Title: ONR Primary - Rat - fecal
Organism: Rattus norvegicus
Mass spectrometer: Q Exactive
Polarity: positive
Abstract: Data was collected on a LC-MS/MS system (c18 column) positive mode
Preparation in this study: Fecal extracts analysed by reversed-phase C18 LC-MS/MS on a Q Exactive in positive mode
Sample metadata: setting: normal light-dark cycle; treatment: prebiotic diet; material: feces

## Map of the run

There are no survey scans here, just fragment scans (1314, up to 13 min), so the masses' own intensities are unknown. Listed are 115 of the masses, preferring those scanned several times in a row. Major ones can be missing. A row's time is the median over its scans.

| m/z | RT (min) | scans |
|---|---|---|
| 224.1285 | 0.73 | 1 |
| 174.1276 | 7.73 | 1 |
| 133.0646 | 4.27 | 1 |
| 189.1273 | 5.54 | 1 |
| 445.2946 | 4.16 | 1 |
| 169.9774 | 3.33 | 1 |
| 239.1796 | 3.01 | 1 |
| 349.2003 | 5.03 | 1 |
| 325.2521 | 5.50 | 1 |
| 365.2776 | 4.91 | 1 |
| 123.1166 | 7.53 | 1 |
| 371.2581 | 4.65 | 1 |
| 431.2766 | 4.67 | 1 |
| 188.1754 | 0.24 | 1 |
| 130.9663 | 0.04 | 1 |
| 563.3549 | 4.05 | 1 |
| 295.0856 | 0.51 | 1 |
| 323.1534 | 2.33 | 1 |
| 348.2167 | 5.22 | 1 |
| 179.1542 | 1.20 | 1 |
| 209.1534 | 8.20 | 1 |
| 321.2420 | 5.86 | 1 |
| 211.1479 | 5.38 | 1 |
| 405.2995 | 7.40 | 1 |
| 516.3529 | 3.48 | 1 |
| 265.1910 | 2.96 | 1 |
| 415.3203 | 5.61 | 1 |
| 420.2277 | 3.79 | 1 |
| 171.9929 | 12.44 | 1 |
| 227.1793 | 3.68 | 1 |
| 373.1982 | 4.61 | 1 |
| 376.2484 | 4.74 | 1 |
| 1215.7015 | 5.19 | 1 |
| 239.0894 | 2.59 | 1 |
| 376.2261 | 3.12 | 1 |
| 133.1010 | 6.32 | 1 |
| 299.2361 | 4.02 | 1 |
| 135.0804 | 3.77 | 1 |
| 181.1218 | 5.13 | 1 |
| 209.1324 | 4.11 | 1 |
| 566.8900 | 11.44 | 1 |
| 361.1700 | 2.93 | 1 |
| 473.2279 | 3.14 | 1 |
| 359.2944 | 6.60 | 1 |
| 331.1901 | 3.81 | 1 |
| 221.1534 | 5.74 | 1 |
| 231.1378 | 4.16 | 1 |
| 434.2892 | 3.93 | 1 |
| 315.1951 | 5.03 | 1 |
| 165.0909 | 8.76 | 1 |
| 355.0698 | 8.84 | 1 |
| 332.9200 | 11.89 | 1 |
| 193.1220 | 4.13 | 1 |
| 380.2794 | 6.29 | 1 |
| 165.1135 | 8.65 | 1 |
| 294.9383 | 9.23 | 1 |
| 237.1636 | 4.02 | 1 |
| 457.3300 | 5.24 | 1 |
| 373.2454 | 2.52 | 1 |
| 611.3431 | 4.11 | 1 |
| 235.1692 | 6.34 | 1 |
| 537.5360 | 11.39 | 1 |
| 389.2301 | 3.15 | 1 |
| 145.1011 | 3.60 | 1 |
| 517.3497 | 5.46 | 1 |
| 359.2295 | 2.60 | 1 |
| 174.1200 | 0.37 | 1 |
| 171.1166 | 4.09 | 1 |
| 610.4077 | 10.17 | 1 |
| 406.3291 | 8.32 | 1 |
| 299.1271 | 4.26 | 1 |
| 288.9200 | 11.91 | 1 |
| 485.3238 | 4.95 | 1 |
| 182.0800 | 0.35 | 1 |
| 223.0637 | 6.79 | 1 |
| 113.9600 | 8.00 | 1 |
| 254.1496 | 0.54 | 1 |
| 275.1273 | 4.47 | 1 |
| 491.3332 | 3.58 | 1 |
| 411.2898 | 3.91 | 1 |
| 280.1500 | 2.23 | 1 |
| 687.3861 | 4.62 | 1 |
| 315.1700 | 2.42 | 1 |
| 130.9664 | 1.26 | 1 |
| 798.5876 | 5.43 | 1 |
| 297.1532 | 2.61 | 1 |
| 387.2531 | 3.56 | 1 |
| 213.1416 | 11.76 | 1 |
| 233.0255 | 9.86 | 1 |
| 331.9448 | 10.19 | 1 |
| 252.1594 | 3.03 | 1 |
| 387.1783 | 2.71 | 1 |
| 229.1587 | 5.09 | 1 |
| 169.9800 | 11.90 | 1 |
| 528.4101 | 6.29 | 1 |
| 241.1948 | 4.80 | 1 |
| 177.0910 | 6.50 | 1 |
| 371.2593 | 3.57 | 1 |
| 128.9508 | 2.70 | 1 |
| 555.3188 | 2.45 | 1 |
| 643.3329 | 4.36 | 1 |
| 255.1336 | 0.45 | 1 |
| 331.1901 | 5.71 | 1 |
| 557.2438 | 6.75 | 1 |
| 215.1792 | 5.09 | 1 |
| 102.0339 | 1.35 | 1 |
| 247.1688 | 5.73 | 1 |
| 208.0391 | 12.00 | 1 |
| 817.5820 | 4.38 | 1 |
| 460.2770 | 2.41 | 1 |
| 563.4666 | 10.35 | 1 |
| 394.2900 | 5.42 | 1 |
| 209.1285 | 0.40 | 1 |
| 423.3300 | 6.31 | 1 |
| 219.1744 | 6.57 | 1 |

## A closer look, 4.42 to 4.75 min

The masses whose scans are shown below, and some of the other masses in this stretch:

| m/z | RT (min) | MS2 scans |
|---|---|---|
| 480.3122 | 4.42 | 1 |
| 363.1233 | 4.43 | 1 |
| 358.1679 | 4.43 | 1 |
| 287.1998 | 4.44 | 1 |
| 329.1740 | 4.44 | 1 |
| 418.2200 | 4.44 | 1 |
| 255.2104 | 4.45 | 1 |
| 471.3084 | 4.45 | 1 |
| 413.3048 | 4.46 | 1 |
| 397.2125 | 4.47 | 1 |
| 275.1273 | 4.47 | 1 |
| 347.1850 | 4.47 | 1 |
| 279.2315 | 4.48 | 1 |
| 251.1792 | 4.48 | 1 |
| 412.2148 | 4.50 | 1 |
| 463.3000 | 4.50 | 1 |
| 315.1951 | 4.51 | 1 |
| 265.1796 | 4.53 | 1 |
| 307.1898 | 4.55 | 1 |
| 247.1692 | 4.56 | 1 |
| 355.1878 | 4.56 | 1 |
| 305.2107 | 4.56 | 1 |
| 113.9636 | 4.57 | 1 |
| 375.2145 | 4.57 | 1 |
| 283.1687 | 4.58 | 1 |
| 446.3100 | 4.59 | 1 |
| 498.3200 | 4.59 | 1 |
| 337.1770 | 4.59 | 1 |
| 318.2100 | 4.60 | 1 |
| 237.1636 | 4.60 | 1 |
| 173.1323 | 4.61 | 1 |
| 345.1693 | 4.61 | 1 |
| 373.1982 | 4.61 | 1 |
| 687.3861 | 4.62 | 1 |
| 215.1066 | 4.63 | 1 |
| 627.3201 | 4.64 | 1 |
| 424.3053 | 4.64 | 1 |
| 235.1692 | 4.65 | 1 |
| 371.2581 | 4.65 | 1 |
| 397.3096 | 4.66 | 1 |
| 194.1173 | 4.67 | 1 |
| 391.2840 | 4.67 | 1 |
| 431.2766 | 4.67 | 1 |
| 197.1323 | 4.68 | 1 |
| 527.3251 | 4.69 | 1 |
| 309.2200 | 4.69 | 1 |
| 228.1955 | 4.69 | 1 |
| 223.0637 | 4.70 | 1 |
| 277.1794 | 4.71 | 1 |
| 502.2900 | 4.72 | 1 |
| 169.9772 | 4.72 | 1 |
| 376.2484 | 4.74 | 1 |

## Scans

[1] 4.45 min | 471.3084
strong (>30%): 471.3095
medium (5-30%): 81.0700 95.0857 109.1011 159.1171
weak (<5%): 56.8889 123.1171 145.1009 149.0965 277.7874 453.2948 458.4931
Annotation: Ion formula probably C29H43O5+. A better scan would help confirm this.
Peak formulas, by exact mass:
- 471.3095 precursor
- 159.1171 C12H15+
- 149.0965 C10H13O+
- 145.1009 C11H13+
- 123.1171 C9H15+
- 109.1011 C8H13+
- 95.0857 C7H11+
- 81.0700 C6H9+

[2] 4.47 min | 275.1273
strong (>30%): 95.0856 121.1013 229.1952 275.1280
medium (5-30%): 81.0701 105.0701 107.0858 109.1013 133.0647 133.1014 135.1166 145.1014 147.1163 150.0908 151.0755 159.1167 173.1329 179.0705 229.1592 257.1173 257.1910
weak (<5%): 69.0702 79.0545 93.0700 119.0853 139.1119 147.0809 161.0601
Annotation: Ion formula probably C16H19O4+.
Peak formulas, by exact mass:
- 275.1280 precursor
- 257.1173 C16H17O3+
- 179.0705 C10H11O3+
- 173.1329 C13H17+
- 161.0601 C10H9O2+
- 159.1167 C12H15+
- 151.0755 C9H11O2+
- 147.1163 C11H15+
- 147.0809 C10H11O+
- 145.1014 C11H13+
- 139.1119 C9H15O+
- 135.1166 C10H15+
- 133.1014 C10H13+
- 133.0647 C9H9O+
- 121.1013 C9H13+
- 119.0853 C9H11+
- 109.1013 C8H13+
- 107.0858 C8H11+
- 105.0701 C8H9+
- 95.0856 C7H11+
- 93.0700 C7H9+
- 81.0701 C6H9+
- 79.0545 C6H7+
- 69.0702 C5H9+

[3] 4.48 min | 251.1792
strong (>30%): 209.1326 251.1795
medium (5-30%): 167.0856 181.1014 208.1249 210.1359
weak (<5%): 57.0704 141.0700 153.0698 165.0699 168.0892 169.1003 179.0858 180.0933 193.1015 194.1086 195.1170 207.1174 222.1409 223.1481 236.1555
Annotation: Composition C19H23+; not identified further.
Peak formulas, by exact mass:
- 251.1795 precursor
- 209.1326 C16H17+
- 208.1249 C16H16+•
- 195.1170 C15H15+
- 193.1015 C15H13+
- 181.1014 C14H13+
- 167.0856 C13H11+

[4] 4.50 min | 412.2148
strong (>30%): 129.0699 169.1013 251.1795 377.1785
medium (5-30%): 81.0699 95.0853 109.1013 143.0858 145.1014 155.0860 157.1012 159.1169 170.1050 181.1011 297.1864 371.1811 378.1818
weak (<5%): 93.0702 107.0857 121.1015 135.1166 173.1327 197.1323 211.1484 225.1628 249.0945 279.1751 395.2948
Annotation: Likely formula C21H30O5S ([M+NH4]+, ion C21H34NO5S+).
Peak formulas, by exact mass:
- 377.1785 C21H29O4S+
- 297.1864 C20H25O2+
- 279.1751 C20H23O+
- 251.1795 C19H23+
- 249.0945 C14H17O2S+
- 211.1484 C16H19+
- 197.1323 C15H17+
- 181.1011 C14H13+
- 173.1327 C13H17+
- 169.1013 C13H13+
- 159.1169 C12H15+
- 157.1012 C12H13+
- 155.0860 C12H11+
- 145.1014 C11H13+
- 143.0858 C11H11+
- 129.0699 C10H9+
- 121.1015 C9H13+
- 109.1013 C8H13+
- 107.0857 C8H11+
- 95.0853 C7H11+
- 81.0699 C6H9+

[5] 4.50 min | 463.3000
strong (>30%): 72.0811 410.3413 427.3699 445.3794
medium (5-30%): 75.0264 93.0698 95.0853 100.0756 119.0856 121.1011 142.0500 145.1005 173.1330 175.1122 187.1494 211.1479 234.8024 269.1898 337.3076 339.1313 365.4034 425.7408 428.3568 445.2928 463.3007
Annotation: Low-mass fragments fit 173.1330 C13H17+, 142.0500 C6H8NO3+, 121.1011 C9H13+, 119.0856 C9H11+, 100.0756 C5H10NO+, 95.0853 C7H11+, 93.0698 C7H9+, 72.0811 C4H10N+. Formula: undetermined. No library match.

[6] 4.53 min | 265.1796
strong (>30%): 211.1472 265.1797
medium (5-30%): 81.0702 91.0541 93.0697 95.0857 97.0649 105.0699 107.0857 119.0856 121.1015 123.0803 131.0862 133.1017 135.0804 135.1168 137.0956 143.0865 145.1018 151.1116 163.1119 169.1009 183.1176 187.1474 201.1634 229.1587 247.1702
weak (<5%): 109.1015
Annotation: Composition C16H25O3+; not identified further.
Peak formulas, by exact mass:
- 265.1797 precursor
- 247.1702 C16H23O2+
- 229.1587 C16H21O+
- 201.1634 C15H21+
- 187.1474 C14H19+
- 183.1176 C14H15+
- 169.1009 C13H13+
- 163.1119 C11H15O+
- 151.1116 C10H15O+
- 145.1018 C11H13+
- 143.0865 C11H11+
- 137.0956 C9H13O+
- 135.1168 C10H15+
- 135.0804 C9H11O+
- 133.1017 C10H13+
- 131.0862 C10H11+
- 123.0803 C8H11O+
- 121.1015 C9H13+
- 119.0856 C9H11+
- 109.1015 C8H13+
- 107.0857 C8H11+
- 105.0699 C8H9+
- 97.0649 C6H9O+
- 95.0857 C7H11+
- 93.0697 C7H9+
- 91.0541 C7H7+
- 81.0702 C6H9+

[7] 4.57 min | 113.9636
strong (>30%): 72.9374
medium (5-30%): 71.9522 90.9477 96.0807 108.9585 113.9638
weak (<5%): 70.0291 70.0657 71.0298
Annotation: Likely iron adduct ion: FeC2H4NO+.

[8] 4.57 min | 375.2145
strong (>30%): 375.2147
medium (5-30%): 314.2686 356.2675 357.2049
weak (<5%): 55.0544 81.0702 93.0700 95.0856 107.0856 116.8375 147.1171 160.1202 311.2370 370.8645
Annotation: Likely formula C20H32O5 ([M+Na]+, ion C20H32NaO5+).
Structure candidates for C20H32O5 [M+Na]+, most likely first:
- 0.33 PGI2, CCCCCC(O)C=CC1C(O)CC2OC(=CCCCC(=O)O)CC21
- 0.11 PGD2 (LMFA03010004), CCCCCC(O)C=CC1C(=O)CC(O)C1CC=CCCCC(=O)O
- 0.08 Prostaglandin H2, CCCCCC(O)C=CC1C2CC(OO2)C1CC=CCCCC(=O)O
- 0.48 none of these
Peak formulas, by exact mass:
- 375.2147 precursor
- 357.2049 C20H30NaO4+
- 147.1171 C11H15+
- 107.0856 C8H11+
- 95.0856 C7H11+
- 93.0700 C7H9+
- 81.0702 C6H9+
- 55.0544 C4H7+

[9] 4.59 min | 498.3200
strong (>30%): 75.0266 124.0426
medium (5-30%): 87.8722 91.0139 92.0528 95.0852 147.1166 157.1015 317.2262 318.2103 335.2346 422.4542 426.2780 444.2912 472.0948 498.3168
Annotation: Low-mass fragments fit 157.1015 C12H13+, 147.1166 C11H15+, 95.0852 C7H11+. Formula: undetermined. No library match.

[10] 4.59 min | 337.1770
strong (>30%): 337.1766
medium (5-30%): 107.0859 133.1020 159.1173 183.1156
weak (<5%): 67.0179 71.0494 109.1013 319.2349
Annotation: Ion formula probably C20H26NaO3+.
Structure candidates for C20H26O3 [M+Na]+, most likely first:
- 0.17 CC1=CC2C(C)CC3C(C4C=C(C)C5(O)C(=O)OC24C15)C3(C)C
- 0.83 none of these
Peak formulas, by exact mass:
- 337.1766 precursor
- 159.1173 C12H15+
- 133.1020 C10H13+
- 109.1013 C8H13+
- 107.0859 C8H11+
- 71.0494 C4H7O+
- 67.0179 C4H3O+

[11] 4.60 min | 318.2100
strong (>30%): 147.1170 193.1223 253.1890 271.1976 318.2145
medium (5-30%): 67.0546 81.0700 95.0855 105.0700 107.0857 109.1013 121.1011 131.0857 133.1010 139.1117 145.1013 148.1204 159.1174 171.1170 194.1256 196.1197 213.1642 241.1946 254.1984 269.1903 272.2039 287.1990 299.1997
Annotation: Tentative formulas, best first: C16H32NO3S+ 0.60. If right, neutral C16H31NO3S, [M+H]+. Under C16H32NO3S+: peaks explained: 213.1642 C16H21+, 171.1170 C13H15+, 159.1174 C12H15+, 147.1170 C11H15+, 145.1013 C11H13+, 139.1117 C9H15O+, 133.1010 C10H13+, 131.0857 C10H11+, 121.1011 C9H13+, 109.1013 C8H13+, 107.0857 C8H11+, 105.0700 C8H9+, 95.0855 C7H11+, 81.0700 C6H9+, 67.0546 C5H7+. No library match.

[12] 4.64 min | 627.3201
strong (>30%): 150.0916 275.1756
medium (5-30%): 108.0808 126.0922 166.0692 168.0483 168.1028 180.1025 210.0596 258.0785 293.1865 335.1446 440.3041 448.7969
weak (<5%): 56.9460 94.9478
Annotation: Likely formula C33H46N4O6S ([M+H]+, ion C33H47N4O6S+).
Peak formulas, by exact mass:
- 335.1446 C25H19O+
- 293.1865 C16H25N2O3+
- 275.1756 C16H23N2O2+
- 180.1025 C10H14NO2+
- 168.1028 C9H14NO2+
- 168.0483 C8H10NOS+
- 166.0692 C9H12NS+
- 150.0916 C9H12NO+
- 126.0922 C7H12NO+
- 108.0808 C7H10N+

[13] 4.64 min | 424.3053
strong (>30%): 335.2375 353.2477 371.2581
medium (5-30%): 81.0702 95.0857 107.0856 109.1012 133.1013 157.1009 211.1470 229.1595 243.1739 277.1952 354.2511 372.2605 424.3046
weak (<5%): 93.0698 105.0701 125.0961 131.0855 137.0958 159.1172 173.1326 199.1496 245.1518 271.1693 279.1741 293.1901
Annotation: [M+NH4]+ of C24H38O5; probably 3-Dehydrocholic acid, CC(CCC(=O)O)C1CCC2C3C(O)CC4CC(=O)CCC4(C)C3CC(O)C12C or a near isomer. Class: Steroids and steroid derivatives.
Structure candidates for C24H38O5 [M+NH4]+, most likely first:
- 0.38 3-Dehydrocholic acid, CC(CCC(=O)O)C1CCC2C3C(O)CC4CC(=O)CCC4(C)C3CC(O)C12C
- 0.62 none of these
Peak formulas, by exact mass:
- 424.3046 precursor
- 371.2581 C24H35O3+
- 353.2477 C24H33O2+
- 335.2375 C24H31O+
- 293.1901 C21H25O+
- 277.1952 C21H25+
- 229.1595 C16H21O+
- 173.1326 C13H17+
- 159.1172 C12H15+
- 157.1009 C12H13+
- 137.0958 C9H13O+
- 133.1013 C10H13+
- 131.0855 C10H11+
- 125.0961 C8H13O+
- 109.1012 C8H13+
- 107.0856 C8H11+
- 105.0701 C8H9+
- 95.0857 C7H11+
- 93.0698 C7H9+
- 81.0702 C6H9+

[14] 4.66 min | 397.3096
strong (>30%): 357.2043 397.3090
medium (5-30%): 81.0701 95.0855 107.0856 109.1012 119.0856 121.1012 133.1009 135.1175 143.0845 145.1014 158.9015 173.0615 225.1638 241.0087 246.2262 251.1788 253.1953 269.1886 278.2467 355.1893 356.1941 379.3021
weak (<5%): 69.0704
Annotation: Composition C27H41O2+; not identified further. A better scan would help confirm this. Much of the strong signal is not assigned to this ion.

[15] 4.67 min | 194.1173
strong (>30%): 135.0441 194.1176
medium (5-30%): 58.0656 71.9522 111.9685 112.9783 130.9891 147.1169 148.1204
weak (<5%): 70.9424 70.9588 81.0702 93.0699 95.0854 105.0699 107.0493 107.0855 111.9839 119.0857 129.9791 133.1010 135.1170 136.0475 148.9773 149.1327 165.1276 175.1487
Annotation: Likely formula C11H16NO2 ([M]+, ion C11H16NO2+).
Structure candidates for C11H16NO2 [M]+, most likely first:
- 0.48 (4-carboxyphenyl)methyl-trimethylazanium, C[N+](C)(C)Cc1ccc(C(=O)O)cc1
- 0.03 (3-carboxyphenyl)methyl-trimethylazanium, C[N+](C)(C)Cc1cccc(C(=O)O)c1
- 0.49 none of these
Peak formulas, by exact mass:
- 194.1176 precursor
- 135.0441 C8H7O2+
- 133.1010 C10H13+
- 119.0857 C9H11+
- 107.0855 C8H11+
- 105.0699 C8H9+
- 58.0656 C3H8N+

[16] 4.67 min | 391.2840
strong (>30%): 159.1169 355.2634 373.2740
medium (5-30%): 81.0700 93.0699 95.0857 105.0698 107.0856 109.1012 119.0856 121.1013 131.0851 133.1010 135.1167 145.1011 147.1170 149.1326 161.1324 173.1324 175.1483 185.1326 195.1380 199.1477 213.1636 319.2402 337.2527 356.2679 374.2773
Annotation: Likely formula C24H38O4 ([M+H]+, ion C24H39O4+). Class: Steroids and steroid derivatives.
Structure candidates for C24H38O4 [M+H]+, most likely first:
- 0.09 CC(CCC(=O)O)C1CCC2C3CC(=O)C4CC(O)CCC4(C)C3CCC12C
- 0.05 3beta,7beta-Dihydroxychol-5-en-24-oic Acid, CC(CCC(=O)O)C1CCC2C3C(O)C=C4CC(O)CCC4(C)C3CCC12C
- 0.86 none of these
Peak formulas, by exact mass:
- 373.2740 C24H37O3+
- 355.2634 C24H35O2+
- 337.2527 C24H33O+
- 213.1636 C16H21+
- 199.1477 C15H19+
- 195.1380 C12H19O2+
- 185.1326 C14H17+
- 175.1483 C13H19+
- 173.1324 C13H17+
- 161.1324 C12H17+
- 159.1169 C12H15+
- 149.1326 C11H17+
- 147.1170 C11H15+
- 145.1011 C11H13+
- 135.1167 C10H15+
- 133.1010 C10H13+
- 131.0851 C10H11+
- 121.1013 C9H13+
- 119.0856 C9H11+
- 109.1012 C8H13+
- 107.0856 C8H11+
- 105.0698 C8H9+
- 95.0857 C7H11+
- 93.0699 C7H9+
- 81.0700 C6H9+

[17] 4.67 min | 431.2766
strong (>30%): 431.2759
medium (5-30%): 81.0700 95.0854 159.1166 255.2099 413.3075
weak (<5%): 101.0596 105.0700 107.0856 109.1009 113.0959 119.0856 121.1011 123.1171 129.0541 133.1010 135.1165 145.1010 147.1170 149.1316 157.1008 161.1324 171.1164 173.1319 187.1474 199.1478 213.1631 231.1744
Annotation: Likely formula C24H40O5 ([M+Na]+, ion C24H40NaO5+). Class: Steroids and steroid derivatives.
Structure candidates for C24H40O5 [M+Na]+, most likely first:
- 0.22 cholic acid, CC(CCC(=O)O)C1CCC2C3C(O)CC4CC(O)CCC4(C)C3CC(O)C12C
- 0.05 CC(C(=O)OCCO)C1CCC2C3C(O)CC4CC(O)CCC4(C)C3CCC12C
- 0.04 3alpha,11beta,12beta-Trihydroxy-5beta-cholan-24-oic Acid, CC(CCC(=O)O)C1CCC2C3CCC4CC(O)CCC4(C)C3C(O)C(O)C12C
- 0.04 6a,12a-Dihydroxylithocholic acid, CC(CCC(=O)O)C1CCC2C3CC(O)C4CC(O)CCC4(C)C3CC(O)C12C
- 0.03 1,3,12-Trihydroxycholan-24-oic acid, CC(CCC(=O)O)C1CCC2C3CCC4CC(O)CC(O)C4(C)C3CC(O)C12C
- 0.62 none of these
Peak formulas, by exact mass:
- 431.2759 precursor
- 255.2099 C19H27+
- 231.1744 C16H23O+
- 213.1631 C16H21+
- 199.1478 C15H19+
- 187.1474 C14H19+
- 173.1319 C13H17+
- 171.1164 C13H15+
- 161.1324 C12H17+
- 159.1166 C12H15+
- 157.1008 C12H13+
- 147.1170 C11H15+
- 145.1010 C11H13+
- 135.1165 C10H15+
- 133.1010 C10H13+
- 129.0541 C6H9O3+
- 123.1171 C9H15+
- 121.1011 C9H13+
- 119.0856 C9H11+
- 113.0959 C7H13O+
- 109.1009 C8H13+
- 107.0856 C8H11+
- 105.0700 C8H9+
- 101.0596 C5H9O2+
- 95.0854 C7H11+
- 81.0700 C6H9+

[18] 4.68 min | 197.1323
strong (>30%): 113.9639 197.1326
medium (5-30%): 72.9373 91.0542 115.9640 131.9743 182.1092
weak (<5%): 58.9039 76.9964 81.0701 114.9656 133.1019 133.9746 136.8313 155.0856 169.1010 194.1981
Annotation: Ion formula probably C15H17+. A better scan would help confirm this.

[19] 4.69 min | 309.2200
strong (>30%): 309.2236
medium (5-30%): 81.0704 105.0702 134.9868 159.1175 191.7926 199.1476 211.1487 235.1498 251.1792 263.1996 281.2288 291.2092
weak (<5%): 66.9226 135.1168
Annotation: Mass differences fit H2O to 291.2092. Low-mass fragments fit 159.1175 C12H15+, 135.1168 C10H15+, 105.0702 C8H9+, 81.0704 C6H9+. Formula: undetermined. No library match.

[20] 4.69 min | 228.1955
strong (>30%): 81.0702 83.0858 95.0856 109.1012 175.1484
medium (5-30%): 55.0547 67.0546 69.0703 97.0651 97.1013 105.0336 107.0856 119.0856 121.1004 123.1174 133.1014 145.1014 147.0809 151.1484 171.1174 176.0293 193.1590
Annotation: Composition C13H26NO2+; not identified further.
Peak formulas, by exact mass:
- 193.1590 C13H21O+
- 175.1484 C13H19+
- 151.1484 C11H19+
- 133.1014 C10H13+
- 123.1174 C9H15+
- 121.1004 C9H13+
- 119.0856 C9H11+
- 109.1012 C8H13+
- 107.0856 C8H11+
- 97.1013 C7H13+
- 97.0651 C6H9O+
- 95.0856 C7H11+
- 83.0858 C6H11+
- 81.0702 C6H9+
- 69.0703 C5H9+
- 67.0546 C5H7+
- 55.0547 C4H7+

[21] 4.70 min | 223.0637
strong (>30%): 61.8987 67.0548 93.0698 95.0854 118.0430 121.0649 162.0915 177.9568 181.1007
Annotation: Reads as inorganic or metal-containing ion. A better scan would help confirm this.

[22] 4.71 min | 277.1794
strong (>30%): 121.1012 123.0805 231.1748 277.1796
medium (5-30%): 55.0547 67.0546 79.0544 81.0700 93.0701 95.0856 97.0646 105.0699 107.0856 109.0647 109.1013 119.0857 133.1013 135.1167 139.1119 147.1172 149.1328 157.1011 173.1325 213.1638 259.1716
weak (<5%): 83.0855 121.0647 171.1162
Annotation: Composition C17H25O3+; not identified further.
Structure candidates for C17H24O3 [M+H]+, most likely first:
- 0.44 13-Keto-8(14)-Podocarpen-18-oic acid, CC1(C(=O)O)CCCC2(C)C3CCC(=O)C=C3CCC12
- 0.56 none of these
Peak formulas, by exact mass:
- 277.1796 precursor
- 231.1748 C16H23O+
- 213.1638 C16H21+
- 173.1325 C13H17+
- 171.1162 C13H15+
- 157.1011 C12H13+
- 149.1328 C11H17+
- 147.1172 C11H15+
- 139.1119 C9H15O+
- 135.1167 C10H15+
- 133.1013 C10H13+
- 123.0805 C8H11O+
- 121.1012 C9H13+
- 121.0647 C8H9O+
- 119.0857 C9H11+
- 109.1013 C8H13+
- 109.0647 C7H9O+
- 107.0856 C8H11+
- 105.0699 C8H9+
- 97.0646 C6H9O+
- 95.0856 C7H11+
- 93.0701 C7H9+
- 83.0855 C6H11+
- 81.0700 C6H9+
- 79.0544 C6H7+
- 67.0546 C5H7+
- 55.0547 C4H7+

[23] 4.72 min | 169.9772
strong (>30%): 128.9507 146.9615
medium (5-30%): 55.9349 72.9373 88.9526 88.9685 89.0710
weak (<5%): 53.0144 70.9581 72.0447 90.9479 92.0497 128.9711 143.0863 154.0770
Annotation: Reads as inorganic or metal-containing ion.

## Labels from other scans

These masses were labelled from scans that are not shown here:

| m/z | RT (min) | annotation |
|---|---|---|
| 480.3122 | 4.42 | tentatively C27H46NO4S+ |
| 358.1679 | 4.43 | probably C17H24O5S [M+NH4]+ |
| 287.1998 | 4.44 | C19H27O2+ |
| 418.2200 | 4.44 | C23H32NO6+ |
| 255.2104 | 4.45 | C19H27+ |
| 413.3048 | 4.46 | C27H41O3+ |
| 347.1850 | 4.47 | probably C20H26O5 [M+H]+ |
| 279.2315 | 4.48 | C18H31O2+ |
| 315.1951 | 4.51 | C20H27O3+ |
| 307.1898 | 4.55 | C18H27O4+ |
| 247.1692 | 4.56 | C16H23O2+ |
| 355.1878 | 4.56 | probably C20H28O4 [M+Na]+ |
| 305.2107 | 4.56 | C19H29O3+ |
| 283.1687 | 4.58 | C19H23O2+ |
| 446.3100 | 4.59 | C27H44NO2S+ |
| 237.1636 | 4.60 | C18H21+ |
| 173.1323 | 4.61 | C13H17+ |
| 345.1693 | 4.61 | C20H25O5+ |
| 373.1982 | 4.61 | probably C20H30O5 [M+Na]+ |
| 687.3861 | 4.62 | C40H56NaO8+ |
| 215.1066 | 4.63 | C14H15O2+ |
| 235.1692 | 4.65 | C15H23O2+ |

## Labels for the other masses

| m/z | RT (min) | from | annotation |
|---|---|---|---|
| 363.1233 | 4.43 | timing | probably [M+Na]+ of the molecule that gives 358.1679 (C17H24O5S) |
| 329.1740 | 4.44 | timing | probably [M+H-H2O]+ of the molecule that gives 347.1850 (C20H26O5) |
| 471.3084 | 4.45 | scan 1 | tentatively C29H43O5+ |
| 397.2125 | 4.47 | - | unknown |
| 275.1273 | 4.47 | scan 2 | tentatively C16H19O4+ |
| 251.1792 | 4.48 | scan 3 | C19H23+ |
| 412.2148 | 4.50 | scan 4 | probably C21H30O5S [M+NH4]+ |
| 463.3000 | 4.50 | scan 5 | unknown |
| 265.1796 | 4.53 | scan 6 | C16H25O3+ |
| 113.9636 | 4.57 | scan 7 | probably an iron adduct ion |
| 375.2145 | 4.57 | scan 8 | probably C20H32O5 [M+Na]+ |
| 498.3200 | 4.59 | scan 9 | unknown |
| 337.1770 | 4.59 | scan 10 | tentatively C20H26NaO3+ |
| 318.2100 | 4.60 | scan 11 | unknown |
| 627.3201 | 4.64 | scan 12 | probably C33H46N4O6S [M+H]+ |
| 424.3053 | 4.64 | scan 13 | likely 3-Dehydrocholic acid or an isomer, C24H38O5 [M+NH4]+ |
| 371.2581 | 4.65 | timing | probably [M+H-2H2O]+ of the molecule that gives 424.3053 (likely 3-Dehydrocholic acid or an isomer) |
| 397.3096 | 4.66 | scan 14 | probably C27H41O2+ (the spectrum may be mixed) |
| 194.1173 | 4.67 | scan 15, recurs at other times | probably C11H16NO2 [M]+ (perhaps background, or a peak's tail) |
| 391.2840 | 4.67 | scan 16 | probably C24H38O4 [M+H]+ |
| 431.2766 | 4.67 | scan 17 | probably C24H40O5 [M+Na]+ |
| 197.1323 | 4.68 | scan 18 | tentatively C15H17+ |
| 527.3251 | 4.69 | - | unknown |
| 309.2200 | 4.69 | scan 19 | unknown |
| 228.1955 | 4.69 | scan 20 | C13H26NO2+ |
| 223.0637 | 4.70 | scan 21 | probably an inorganic or metal-containing ion |
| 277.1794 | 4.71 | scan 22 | C17H25O3+ |
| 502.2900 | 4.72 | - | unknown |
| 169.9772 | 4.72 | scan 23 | probably an inorganic or metal-containing ion |
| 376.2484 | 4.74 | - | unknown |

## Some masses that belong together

- At 4.43 min, 2 masses probably come from one molecule, C17H24O5S: 358.1679 [M+NH4]+ and 363.1233 [M+Na]+.
- At 4.47 min, 2 masses probably come from one molecule, C20H26O5: 347.1850 [M+H]+ and 329.1740 [M+H-H2O]+.
- At 4.64 min, 2 masses probably come from one molecule, likely 3-Dehydrocholic acid or an isomer (C24H38O5): 424.3053 [M+NH4]+ and 371.2581 [M+H-2H2O]+.